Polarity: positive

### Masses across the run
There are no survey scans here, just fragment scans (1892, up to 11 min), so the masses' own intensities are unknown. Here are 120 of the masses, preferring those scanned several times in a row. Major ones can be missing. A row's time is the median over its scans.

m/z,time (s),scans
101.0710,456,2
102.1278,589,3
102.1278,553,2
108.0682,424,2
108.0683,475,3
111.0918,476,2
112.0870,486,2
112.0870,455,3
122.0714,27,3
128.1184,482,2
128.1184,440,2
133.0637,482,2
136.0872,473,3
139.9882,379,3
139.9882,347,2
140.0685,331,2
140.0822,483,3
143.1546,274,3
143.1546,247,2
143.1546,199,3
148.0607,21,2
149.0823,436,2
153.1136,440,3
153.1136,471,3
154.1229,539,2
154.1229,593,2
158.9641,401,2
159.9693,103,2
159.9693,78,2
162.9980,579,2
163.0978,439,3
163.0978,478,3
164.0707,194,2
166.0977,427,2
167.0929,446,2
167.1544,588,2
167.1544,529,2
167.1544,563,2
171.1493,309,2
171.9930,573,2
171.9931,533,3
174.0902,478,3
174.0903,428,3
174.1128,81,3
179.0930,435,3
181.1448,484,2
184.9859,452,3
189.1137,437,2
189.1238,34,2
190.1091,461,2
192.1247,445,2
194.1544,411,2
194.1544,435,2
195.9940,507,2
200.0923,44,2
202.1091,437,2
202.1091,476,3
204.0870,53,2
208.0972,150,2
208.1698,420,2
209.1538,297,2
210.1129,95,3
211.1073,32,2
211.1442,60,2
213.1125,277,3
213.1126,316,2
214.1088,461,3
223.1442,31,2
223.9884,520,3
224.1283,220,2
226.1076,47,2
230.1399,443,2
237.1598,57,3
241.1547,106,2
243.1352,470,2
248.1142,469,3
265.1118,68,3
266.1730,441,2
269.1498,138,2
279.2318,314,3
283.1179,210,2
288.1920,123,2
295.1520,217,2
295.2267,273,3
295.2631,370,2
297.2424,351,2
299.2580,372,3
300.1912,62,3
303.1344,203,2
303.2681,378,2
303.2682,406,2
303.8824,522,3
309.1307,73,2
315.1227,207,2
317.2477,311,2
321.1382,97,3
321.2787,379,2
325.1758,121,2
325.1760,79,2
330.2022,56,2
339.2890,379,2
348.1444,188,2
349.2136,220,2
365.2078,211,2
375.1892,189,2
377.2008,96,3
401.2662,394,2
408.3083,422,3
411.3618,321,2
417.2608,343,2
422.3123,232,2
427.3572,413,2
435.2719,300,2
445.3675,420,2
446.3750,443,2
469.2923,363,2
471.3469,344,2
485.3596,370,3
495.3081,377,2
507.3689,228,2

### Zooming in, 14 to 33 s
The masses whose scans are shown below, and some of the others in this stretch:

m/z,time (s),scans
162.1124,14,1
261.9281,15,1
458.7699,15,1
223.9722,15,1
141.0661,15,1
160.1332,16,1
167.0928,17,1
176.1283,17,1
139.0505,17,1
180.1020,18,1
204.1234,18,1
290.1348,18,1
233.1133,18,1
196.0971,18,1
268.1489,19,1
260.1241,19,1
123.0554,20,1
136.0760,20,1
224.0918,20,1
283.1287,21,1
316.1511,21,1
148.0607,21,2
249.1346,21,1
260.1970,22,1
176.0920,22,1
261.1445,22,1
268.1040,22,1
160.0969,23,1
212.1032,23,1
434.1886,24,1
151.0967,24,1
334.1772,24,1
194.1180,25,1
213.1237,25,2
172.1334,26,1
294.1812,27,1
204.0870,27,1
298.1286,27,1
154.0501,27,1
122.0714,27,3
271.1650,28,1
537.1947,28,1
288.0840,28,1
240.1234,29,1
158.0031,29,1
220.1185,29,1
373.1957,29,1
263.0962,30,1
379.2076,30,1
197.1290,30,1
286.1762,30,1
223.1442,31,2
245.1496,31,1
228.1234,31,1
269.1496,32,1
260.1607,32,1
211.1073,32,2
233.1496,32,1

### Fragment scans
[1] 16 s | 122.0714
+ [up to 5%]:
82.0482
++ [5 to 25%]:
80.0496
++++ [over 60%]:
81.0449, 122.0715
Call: Composition C6H8N3+; not identified further.
Fragment ions:
80.0496 C5H6N+ loss of CH2N2
81.0449 C4H5N2+ loss of C2H3N
122.0715 precursor

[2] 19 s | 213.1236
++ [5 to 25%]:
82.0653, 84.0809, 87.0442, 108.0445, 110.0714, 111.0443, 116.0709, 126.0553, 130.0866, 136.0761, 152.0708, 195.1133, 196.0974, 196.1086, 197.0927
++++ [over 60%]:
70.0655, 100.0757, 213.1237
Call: Likely formula C10H16N2O3 ([M+H]+, ion C10H17N2O3+).
Fragment ions:
70.0655 C4H8N+
82.0653 C5H8N+
84.0809 C5H10N+
87.0442 C4H7O2+
100.0757 C5H10NO+
108.0445 C6H6NO+
111.0443 C6H7O2+
116.0709 C5H10NO2+ loss of C5H7NO
126.0553 C6H8NO2+ loss of C4H9NO
130.0866 C6H12NO2+ loss of C4H5NO
136.0761 C8H10NO+ loss of C2H7NO2
152.0708 C8H10NO2+ loss of C2H7NO
195.1133 C10H15N2O2+ loss of H2O
196.0974 C10H14NO3+ loss of NH3
197.0927 C9H13N2O3+ loss of CH4
213.1237 precursor
Structure candidates for C10H16N2O3 [M+H]+, most likely first:
Pro-Pro, O=C(O)C1CCCN1C(=O)C1CCCN1 (0.28)
2-(5-aminopentanoylamino)pent-4-ynoic acid, C#CCC(NC(=O)CCCCN)C(=O)O (0.09)
5-amino-2-(pent-4-ynoylamino)pentanoic acid, C#CCCC(=O)NC(CCCN)C(=O)O (0.03)
something else (0.60)

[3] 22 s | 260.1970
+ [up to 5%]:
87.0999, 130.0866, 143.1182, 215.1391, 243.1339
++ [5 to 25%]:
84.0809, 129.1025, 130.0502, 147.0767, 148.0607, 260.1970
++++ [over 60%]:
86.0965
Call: Likely formula C12H25N3O3 ([M+H]+, ion C12H26N3O3+). Likely class: Carboxylic acids and derivatives.
Fragment ions:
84.0809 C5H10N+
86.0965 C5H12N+
129.1025 C6H13N2O+
130.0502 C5H8NO3+
130.0866 C6H12NO2+
143.1182 C7H15N2O+
147.0767 C5H11N2O3+
215.1391 C10H19N2O3+ loss of C2H7N
260.1970 precursor
Structure candidates for C12H25N3O3 [M+H]+, most likely first:
isoleucyl-lysine, CCC(C)C(N)C(=O)NC(CCCCN)C(=O)O (0.17)
leucyllysine, CC(C)CC(N)C(=O)NC(CCCCN)C(=O)O (0.10)
H-Lys-Leu-OH, CC(C)CC(NC(=O)C(N)CCCCN)C(=O)O (0.04)
Lysyl-Isoleucine, CCC(C)C(NC(=O)C(N)CCCCN)C(=O)O (0.04)
something else (0.65)

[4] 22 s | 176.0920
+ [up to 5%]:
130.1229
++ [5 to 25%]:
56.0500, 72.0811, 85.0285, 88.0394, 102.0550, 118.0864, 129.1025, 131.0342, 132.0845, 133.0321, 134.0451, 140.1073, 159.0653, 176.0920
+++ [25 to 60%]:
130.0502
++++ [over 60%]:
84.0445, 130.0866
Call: [M+H]+ of C7H13NO4, probably Poly(gamma-ethyl L-glutamate), CCOC(=O)CCC(N)C(=O)O. Likely class: Carboxylic acids and derivatives.
Fragment ions:
56.0500 C3H6N+
72.0811 C4H10N+
84.0445 C4H6NO+ loss of C3H8O3
85.0285 C4H5O2+ loss of C3H9NO2
88.0394 C3H6NO2+ loss of C4H8O2
102.0550 C4H8NO2+ loss of C3H6O2
118.0864 C5H12NO2+ loss of C2H2O2
130.0502 C5H8NO3+ loss of C2H6O
130.0866 C6H12NO2+ loss of CH2O2
131.0342 C5H7O4+ loss of C2H7N
134.0451 C4H8NO4+ loss of C3H6
159.0653 C7H11O4+ loss of NH3
176.0920 precursor
Structure candidates for C7H13NO4 [M+H]+, most likely first:
Poly(gamma-ethyl L-glutamate), CCOC(=O)CCC(N)C(=O)O (0.73)
something else (0.27)

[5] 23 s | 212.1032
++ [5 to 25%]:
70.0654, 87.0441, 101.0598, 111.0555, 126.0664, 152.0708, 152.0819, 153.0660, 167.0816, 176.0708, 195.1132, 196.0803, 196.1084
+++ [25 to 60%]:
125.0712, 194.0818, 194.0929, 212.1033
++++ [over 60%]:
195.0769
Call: Likely formula C9H13N3O3 ([M+H]+, ion C9H14N3O3+).
Fragment ions:
70.0654 C4H8N+
87.0441 C4H7O2+
101.0598 C5H9O2+
111.0555 C5H7N2O+
125.0712 C6H9N2O+ loss of C3H5NO2
126.0664 C5H8N3O+ loss of C4H6O2
152.0708 C8H10NO2+ loss of CH4N2O
152.0819 C7H10N3O+ loss of C2H4O2
153.0660 C7H9N2O2+ loss of C2H5NO
167.0816 C8H11N2O2+ loss of CH3NO
194.0929 C9H12N3O2+ loss of H2O
195.0769 C9H11N2O3+ loss of NH3
212.1033 precursor

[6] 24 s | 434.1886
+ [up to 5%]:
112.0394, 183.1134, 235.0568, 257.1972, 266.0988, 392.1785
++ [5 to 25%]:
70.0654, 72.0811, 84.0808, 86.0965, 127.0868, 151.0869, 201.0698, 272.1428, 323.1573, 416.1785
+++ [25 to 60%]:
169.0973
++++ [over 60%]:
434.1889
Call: Likely formula C17H31N5O4S2 ([M+H]+, ion C17H32N5O4S2+).
Fragment ions:
70.0654 C4H8N+
72.0811 C4H10N+
84.0808 C5H10N+
86.0965 C5H12N+
112.0394 C5H6NO2+
127.0868 C6H11N2O+
151.0869 C8H11N2O+
169.0973 C8H13N2O2+
183.1134 C9H15N2O2+
235.0568 C8H15N2O2S2+
257.1972 C12H25N4O2+
266.0988 C9H20N3O2S2+
272.1428 C12H22N3O2S+
323.1573 C12H27N4O2S2+
392.1785 C15H30N5O3S2+ loss of C2H2O
416.1785 C17H30N5O3S2+ loss of H2O
434.1889 precursor

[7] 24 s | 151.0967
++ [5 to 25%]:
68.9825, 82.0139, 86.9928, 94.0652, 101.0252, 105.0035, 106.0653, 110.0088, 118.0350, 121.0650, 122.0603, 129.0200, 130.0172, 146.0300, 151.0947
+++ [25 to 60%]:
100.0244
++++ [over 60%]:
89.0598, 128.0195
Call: Composition C6H15O4+; not identified further.

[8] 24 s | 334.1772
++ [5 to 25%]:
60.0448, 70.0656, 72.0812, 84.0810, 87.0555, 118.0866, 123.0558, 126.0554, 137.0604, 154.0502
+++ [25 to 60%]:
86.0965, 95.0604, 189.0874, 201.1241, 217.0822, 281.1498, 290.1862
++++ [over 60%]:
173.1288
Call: By mass alone: 173.1288 C8H17N2O2+, 154.0502 C7H8NO3+, 137.0604 C8H9O2+, 126.0554 C6H8NO2+, 123.0558 C6H7N2O+, 118.0866 C5H12NO2+, 95.0604 C5H7N2+, 87.0555 C3H7N2O+, 86.0965 C5H12N+, 84.0810 C5H10N+, 72.0812 C4H10N+, 70.0656 C4H8N+, 60.0448 C2H6NO+. No formula scored well. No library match.

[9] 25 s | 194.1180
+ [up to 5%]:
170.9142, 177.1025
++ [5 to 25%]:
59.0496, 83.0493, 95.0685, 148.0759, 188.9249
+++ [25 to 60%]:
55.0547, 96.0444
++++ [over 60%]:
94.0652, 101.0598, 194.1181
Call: Composition C11H16NO2+; not identified further.
Fragment ions:
55.0547 C4H7+
59.0496 C3H7O+
83.0493 C5H7O+
94.0652 C6H8N+
96.0444 C5H6NO+ loss of C6H10O
101.0598 C5H9O2+ loss of C6H7N
148.0759 C9H10NO+ loss of C2H6O
194.1181 precursor
Structure candidates for C11H16NO2 [M]+, most likely first:
5-(4-methylpyridin-1-ium-1-yl)pentanoic acid, Cc1cc[n+](CCCCC(=O)O)cc1 (0.07)
5-(2-methylpyridin-1-ium-1-yl)pentanoic acid, Cc1cccc[n+]1CCCCC(=O)O (0.07)
something else (0.86)

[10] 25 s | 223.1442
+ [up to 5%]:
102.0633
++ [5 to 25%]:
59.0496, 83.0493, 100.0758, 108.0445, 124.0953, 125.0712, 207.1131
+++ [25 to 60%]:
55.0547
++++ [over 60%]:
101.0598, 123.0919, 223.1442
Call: Composition C12H19N2O2+; not identified further.
Fragment ions:
55.0547 C4H7+
59.0496 C3H7O+
83.0493 C5H7O+
100.0758 C5H10NO+
101.0598 C5H9O2+
108.0445 C6H6NO+
123.0919 C7H11N2+
125.0712 C6H9N2O+ loss of C6H10O
207.1131 C11H15N2O2+ loss of CH4
223.1442 precursor

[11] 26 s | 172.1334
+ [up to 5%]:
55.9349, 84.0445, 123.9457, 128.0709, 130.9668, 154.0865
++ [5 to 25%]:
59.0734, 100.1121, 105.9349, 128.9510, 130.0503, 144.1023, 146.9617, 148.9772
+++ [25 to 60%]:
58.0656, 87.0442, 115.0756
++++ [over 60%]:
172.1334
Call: Composition C9H18NO2+; not identified further.
Fragment ions:
58.0656 C3H8N+
84.0445 C4H6NO+ loss of C5H12O
87.0442 C4H7O2+ loss of C5H11N
100.1121 C6H14N+ loss of C3H4O2
115.0756 C6H11O2+ loss of C3H7N
128.0709 C6H10NO2+ loss of C3H8
144.1023 C7H14NO2+ loss of C2H4
172.1334 precursor

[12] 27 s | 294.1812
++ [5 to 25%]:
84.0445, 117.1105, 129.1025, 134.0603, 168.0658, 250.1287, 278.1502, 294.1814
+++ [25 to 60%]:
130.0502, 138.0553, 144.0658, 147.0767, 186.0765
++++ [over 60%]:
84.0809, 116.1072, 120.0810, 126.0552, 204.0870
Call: Ion formula probably C15H24N3O3+.
Fragment ions:
84.0445 C4H6NO+
84.0809 C5H10N+
116.1072 C6H14NO+
120.0810 C8H10N+
126.0552 C6H8NO2+
129.1025 C6H13N2O+
130.0502 C5H8NO3+
134.0603 C8H8NO+
138.0553 C7H8NO2+
144.0658 C6H10NO3+
147.0767 C5H11N2O3+
168.0658 C8H10NO3+
278.1502 C14H20N3O3+ loss of CH4
294.1814 precursor

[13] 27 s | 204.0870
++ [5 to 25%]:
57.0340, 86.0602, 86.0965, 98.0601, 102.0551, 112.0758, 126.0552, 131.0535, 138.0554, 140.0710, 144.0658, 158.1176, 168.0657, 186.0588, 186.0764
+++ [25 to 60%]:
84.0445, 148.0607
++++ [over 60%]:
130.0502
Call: Tentatively 2-(propanoylamino)pentanedioic acid, CCC(=O)NC(CCC(=O)O)C(=O)O or a related isomer (C8H13NO5, [M+H]+).
Fragment ions:
57.0340 C3H5O+
84.0445 C4H6NO+
86.0602 C4H8NO+
86.0965 C5H12N+
98.0601 C5H8NO+
102.0551 C4H8NO2+
112.0758 C6H10NO+ loss of C2H4O4
126.0552 C6H8NO2+ loss of C2H6O3
130.0502 C5H8NO3+ loss of C3H6O2
138.0554 C7H8NO2+
140.0710 C7H10NO2+ loss of CH2O2 + H2O
144.0658 C6H10NO3+ loss of C2H4O2
148.0607 C5H10NO4+ loss of C3H4O
168.0657 C8H10NO3+ loss of 2 H2O
186.0764 C8H12NO4+ loss of H2O
Structure candidates for C8H13NO5 [M+H]+, most likely first:
2-(propanoylamino)pentanedioic acid, CCC(=O)NC(CCC(=O)O)C(=O)O (0.42)
something else (0.58)

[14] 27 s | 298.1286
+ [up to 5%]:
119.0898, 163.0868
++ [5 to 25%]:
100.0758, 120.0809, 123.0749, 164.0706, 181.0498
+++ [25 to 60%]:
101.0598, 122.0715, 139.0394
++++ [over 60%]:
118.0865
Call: Likely formula C14H19NO6 ([M+H]+, ion C14H20NO6+).
Fragment ions:
100.0758 C5H10NO+
101.0598 C5H9O2+
118.0865 C5H12NO2+
120.0809 C8H10N+
139.0394 C7H7O3+
164.0706 C9H10NO2+
181.0498 C9H9O4+

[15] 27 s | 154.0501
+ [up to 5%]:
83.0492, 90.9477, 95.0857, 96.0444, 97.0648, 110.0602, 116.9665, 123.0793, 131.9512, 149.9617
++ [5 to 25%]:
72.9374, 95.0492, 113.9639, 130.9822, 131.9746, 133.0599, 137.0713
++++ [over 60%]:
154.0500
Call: Likely formula C7H7NO3 ([M+H]+, ion C7H8NO3+).

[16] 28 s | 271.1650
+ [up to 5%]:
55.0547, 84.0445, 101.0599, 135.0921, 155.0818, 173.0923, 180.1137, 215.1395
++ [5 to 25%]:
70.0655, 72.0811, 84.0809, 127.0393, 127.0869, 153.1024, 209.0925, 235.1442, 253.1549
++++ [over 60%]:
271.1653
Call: Ion formula probably C13H23N2O4+.
Fragment ions:
55.0547 C4H7+
70.0655 C4H8N+
72.0811 C4H10N+
84.0445 C4H6NO+
84.0809 C5H10N+
101.0599 C5H9O2+
127.0393 C6H7O3+
127.0869 C6H11N2O+
135.0921 C8H11N2+
153.1024 C8H13N2O+
155.0818 C7H11N2O2+
173.0923 C7H13N2O3+ loss of C6H10O
209.0925 C10H13N2O3+
215.1395 C10H19N2O3+ loss of C3H4O
235.1442 C13H19N2O2+ loss of 2 H2O
253.1549 C13H21N2O3+ loss of H2O
271.1653 precursor

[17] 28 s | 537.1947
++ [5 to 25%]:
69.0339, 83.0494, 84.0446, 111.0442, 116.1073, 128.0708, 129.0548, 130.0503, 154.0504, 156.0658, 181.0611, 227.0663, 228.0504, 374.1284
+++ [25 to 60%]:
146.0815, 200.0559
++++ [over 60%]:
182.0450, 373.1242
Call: By mass alone: 156.0658 C7H10NO3+, 154.0504 C7H8NO3+, 146.0815 C6H12NO3+, 130.0503 C5H8NO3+, 129.0548 C6H9O3+, 128.0708 C6H10NO2+, 116.1073 C6H14NO+, 111.0442 C6H7O2+, 84.0446 C4H6NO+, 83.0494 C5H7O+, 69.0339 C4H5O+. No formula scored well. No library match.

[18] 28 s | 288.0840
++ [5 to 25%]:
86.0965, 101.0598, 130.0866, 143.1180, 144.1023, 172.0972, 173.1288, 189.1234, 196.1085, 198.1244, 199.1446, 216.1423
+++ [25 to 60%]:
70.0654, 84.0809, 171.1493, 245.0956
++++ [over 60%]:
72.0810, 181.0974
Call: Ion formula probably C13H15NNaO5+. This spectrum alone may not be enough to confirm it.

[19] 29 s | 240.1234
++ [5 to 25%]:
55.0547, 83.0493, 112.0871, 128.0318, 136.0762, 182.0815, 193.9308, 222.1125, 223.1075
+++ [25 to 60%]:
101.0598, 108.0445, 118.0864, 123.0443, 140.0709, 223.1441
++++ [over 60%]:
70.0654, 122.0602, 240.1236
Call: Composition C12H18NO4+; not identified further.
Fragment ions:
55.0547 C4H7+
70.0654 C4H8N+
83.0493 C5H7O+
101.0598 C5H9O2+
108.0445 C6H6NO+
118.0864 C5H12NO2+
122.0602 C7H8NO+
123.0443 C7H7O2+
136.0762 C8H10NO+
140.0709 C7H10NO2+
182.0815 C9H12NO3+ loss of C3H6O
222.1125 C12H16NO3+ loss of H2O
240.1236 precursor

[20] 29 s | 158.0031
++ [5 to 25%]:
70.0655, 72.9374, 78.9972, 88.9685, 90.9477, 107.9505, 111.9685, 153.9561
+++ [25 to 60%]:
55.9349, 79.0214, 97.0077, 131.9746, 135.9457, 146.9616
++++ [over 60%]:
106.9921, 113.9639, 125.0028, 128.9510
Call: Reads as inorganic or metal-containing ion.

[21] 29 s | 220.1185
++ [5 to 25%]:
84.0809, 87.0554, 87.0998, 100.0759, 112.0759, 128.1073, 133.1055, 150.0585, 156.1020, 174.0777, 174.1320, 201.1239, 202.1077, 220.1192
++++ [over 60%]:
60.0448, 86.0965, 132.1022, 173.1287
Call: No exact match. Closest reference: Ser-Ile, CCC(C)C(NC(=O)C(N)CO)C(=O)O ([M+H]+ 219.1339), shifted by +0.9840 (+O -HN). Likely C9H17NO5, observed as [M+H]+. Probably NH replaced by O (such as amide to acid); the site is not known. Treat the relationship as a lead only.
Fragment ions:
60.0448 C2H6NO+
84.0809 C5H10N+
86.0965 C5H12N+
100.0759 C5H10NO+
128.1073 C7H14NO+ loss of C2H4O4
132.1022 C6H14NO2+ loss of C3H4O3
156.1020 C8H14NO2+ loss of CH2O2 + H2O
202.1077 C9H16NO4+ loss of H2O
220.1192 precursor

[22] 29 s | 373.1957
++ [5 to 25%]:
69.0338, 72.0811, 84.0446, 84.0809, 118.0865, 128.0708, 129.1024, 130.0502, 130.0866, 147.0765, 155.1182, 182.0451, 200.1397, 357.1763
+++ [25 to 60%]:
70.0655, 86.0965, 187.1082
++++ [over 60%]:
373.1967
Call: By mass alone: 155.1182 C8H15N2O+, 147.0765 C5H11N2O3+, 130.0866 C6H12NO2+, 130.0502 C5H8NO3+, 129.1024 C6H13N2O+, 128.0708 C6H10NO2+, 118.0865 C5H12NO2+, 86.0965 C5H12N+, 84.0809 C5H10N+, 84.0446 C4H6NO+, 72.0811 C4H10N+, 70.0655 C4H8N+, 69.0338 C4H5O+. No formula scored well. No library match.

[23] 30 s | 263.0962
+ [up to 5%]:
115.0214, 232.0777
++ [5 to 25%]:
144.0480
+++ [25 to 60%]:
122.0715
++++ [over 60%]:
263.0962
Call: [M+H]+ of C12H14N4OS, probably Thiochrome, CC1=C(CCO)SC2=Nc3nc(C)ncc3CN21.
Fragment ions:
115.0214 C5H7OS+
122.0715 C6H8N3+
144.0480 C6H10NOS+
263.0962 precursor
Structure candidates, most likely first:
Thiochrome, CC1=C(CCO)SC2=Nc3nc(C)ncc3CN21 as [M+H]+ (0.87)
CC1=NC(=N)C(=C[n+]2csc(CCO)c2C)C=N1 as [M]+ (0.10)
something else (0.03)

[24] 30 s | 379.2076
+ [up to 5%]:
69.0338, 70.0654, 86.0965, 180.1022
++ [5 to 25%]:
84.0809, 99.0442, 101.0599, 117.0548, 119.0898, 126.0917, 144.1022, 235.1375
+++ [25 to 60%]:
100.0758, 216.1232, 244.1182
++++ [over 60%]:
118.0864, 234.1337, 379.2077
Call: Likely formula C16H30N2O8 ([M+H]+, ion C16H31N2O8+).
Fragment ions:
69.0338 C4H5O+
70.0654 C4H8N+
84.0809 C5H10N+
86.0965 C5H12N+
99.0442 C5H7O2+
100.0758 C5H10NO+
101.0599 C5H9O2+
117.0548 C5H9O3+
118.0864 C5H12NO2+
126.0917 C7H12NO+
144.1022 C7H14NO2+
180.1022 C10H14NO2+
216.1232 C10H18NO4+
234.1337 C10H20NO5+
244.1182 C11H18NO5+
379.2077 precursor

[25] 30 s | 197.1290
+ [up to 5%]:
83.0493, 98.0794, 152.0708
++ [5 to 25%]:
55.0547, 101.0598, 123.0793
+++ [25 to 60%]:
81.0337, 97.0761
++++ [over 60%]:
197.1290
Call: Ion formula probably C10H17N2O2+.
Fragment ions:
55.0547 C4H7+
81.0337 C5H5O+
83.0493 C5H7O+
97.0761 C5H9N2+
101.0598 C5H9O2+ loss of C5H8N2
152.0708 C8H10NO2+ loss of C2H7N
197.1290 precursor

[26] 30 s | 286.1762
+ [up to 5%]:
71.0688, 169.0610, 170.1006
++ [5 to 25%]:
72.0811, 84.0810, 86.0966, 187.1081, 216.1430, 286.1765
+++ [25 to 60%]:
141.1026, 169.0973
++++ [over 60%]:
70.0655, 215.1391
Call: Tentatively Ala-Pro-Val, CC(N)C(=O)N1CCCC1C(=O)NC(C(=O)O)C(C)C or a related isomer (C13H23N3O4, [M+H]+).
Fragment ions:
70.0655 C4H8N+
72.0811 C4H10N+
84.0810 C5H10N+
86.0966 C5H12N+
141.1026 C7H13N2O+
169.0610 C7H9N2O3+
169.0973 C8H13N2O2+
187.1081 C8H15N2O3+ loss of C5H9NO
215.1391 C10H19N2O3+ loss of C3H5NO
286.1765 precursor

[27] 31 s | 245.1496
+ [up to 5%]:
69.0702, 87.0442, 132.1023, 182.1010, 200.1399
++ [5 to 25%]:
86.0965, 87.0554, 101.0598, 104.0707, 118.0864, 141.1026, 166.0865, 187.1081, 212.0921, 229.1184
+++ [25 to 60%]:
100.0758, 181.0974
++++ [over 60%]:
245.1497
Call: Composition C11H21N2O4+; not identified further. Likely class: Carboxylic acids and derivatives.
Fragment ions:
69.0702 C5H9+
86.0965 C5H12N+
87.0442 C4H7O2+
87.0554 C3H7N2O+
100.0758 C5H10NO+
101.0598 C5H9O2+
104.0707 C4H10NO2+
118.0864 C5H12NO2+
132.1023 C6H14NO2+
141.1026 C7H13N2O+
166.0865 C9H12NO2+
181.0974 C9H13N2O2+
187.1081 C8H15N2O3+ loss of C3H6O
229.1184 C10H17N2O4+ loss of CH4
245.1497 precursor

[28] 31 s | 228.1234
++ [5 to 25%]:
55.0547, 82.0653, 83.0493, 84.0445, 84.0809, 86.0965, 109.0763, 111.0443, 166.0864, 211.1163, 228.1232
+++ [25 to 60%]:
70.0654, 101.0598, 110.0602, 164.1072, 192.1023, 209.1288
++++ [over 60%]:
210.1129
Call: Composition C11H18NO4+; not identified further.
Fragment ions:
55.0547 C4H7+
70.0654 C4H8N+
82.0653 C5H8N+
83.0493 C5H7O+
84.0445 C4H6NO+
84.0809 C5H10N+
86.0965 C5H12N+
101.0598 C5H9O2+
110.0602 C6H8NO+
111.0443 C6H7O2+
164.1072 C10H14NO+ loss of CH2O2 + H2O
166.0864 C9H12NO2+ loss of C2H6O2
192.1023 C11H14NO2+ loss of 2 H2O
210.1129 C11H16NO3+ loss of H2O
228.1232 precursor

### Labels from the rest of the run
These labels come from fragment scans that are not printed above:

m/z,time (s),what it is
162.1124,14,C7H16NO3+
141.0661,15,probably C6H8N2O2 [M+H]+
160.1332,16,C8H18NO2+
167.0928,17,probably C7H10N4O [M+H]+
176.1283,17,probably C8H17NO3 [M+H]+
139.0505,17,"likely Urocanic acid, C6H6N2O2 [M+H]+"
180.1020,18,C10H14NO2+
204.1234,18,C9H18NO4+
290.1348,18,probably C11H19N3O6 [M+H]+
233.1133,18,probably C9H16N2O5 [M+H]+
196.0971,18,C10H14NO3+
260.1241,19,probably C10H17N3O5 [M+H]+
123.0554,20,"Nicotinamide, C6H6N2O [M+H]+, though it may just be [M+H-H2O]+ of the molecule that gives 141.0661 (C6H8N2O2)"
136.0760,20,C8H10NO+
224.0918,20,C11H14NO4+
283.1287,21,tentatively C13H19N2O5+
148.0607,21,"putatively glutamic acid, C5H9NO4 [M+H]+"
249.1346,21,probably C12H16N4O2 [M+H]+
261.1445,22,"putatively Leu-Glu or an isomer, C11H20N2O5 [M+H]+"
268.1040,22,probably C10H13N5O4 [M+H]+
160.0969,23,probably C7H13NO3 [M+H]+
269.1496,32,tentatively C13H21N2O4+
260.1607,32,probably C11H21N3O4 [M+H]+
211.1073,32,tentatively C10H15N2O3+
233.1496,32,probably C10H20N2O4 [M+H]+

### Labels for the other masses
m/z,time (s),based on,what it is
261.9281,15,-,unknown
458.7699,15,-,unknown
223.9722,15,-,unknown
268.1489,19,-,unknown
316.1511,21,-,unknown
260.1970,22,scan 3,probably C12H25N3O3 [M+H]+
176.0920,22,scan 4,"likely Poly(gamma-ethyl L-glutamate), C7H13NO4 [M+H]+"
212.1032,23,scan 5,probably C9H13N3O3 [M+H]+
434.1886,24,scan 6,probably C17H31N5O4S2 [M+H]+
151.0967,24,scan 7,probably C6H15O4+
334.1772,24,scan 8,unknown
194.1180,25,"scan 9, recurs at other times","C11H16NO2+ (perhaps background, or a peak's tail)"
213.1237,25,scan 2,probably C10H16N2O3 [M+H]+
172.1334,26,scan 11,C9H18NO2+
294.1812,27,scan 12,tentatively C15H24N3O3+
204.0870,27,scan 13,"tentatively 2-(propanoylamino)pentanedioic acid or an isomer, C8H13NO5 [M+H]+"
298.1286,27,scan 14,probably C14H19NO6 [M+H]+
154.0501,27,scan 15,probably C7H7NO3 [M+H]+
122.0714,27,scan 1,C6H8N3+
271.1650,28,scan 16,tentatively C13H23N2O4+
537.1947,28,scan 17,unknown
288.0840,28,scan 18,tentatively C13H15NNaO5+
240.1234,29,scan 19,C12H18NO4+
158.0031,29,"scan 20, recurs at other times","probably an inorganic or metal-containing ion (perhaps background, or a peak's tail)"
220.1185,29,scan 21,probably C9H17NO5 [M+H]+
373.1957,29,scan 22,unknown
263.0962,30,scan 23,"likely Thiochrome, C12H14N4OS [M+H]+"
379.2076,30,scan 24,probably C16H30N2O8 [M+H]+
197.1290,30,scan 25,tentatively C10H17N2O2+
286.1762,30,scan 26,"tentatively Ala-Pro-Val or an isomer, C13H23N3O4 [M+H]+"
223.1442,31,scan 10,C12H19N2O2+
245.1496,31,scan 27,C11H21N2O4+
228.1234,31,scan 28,C11H18NO4+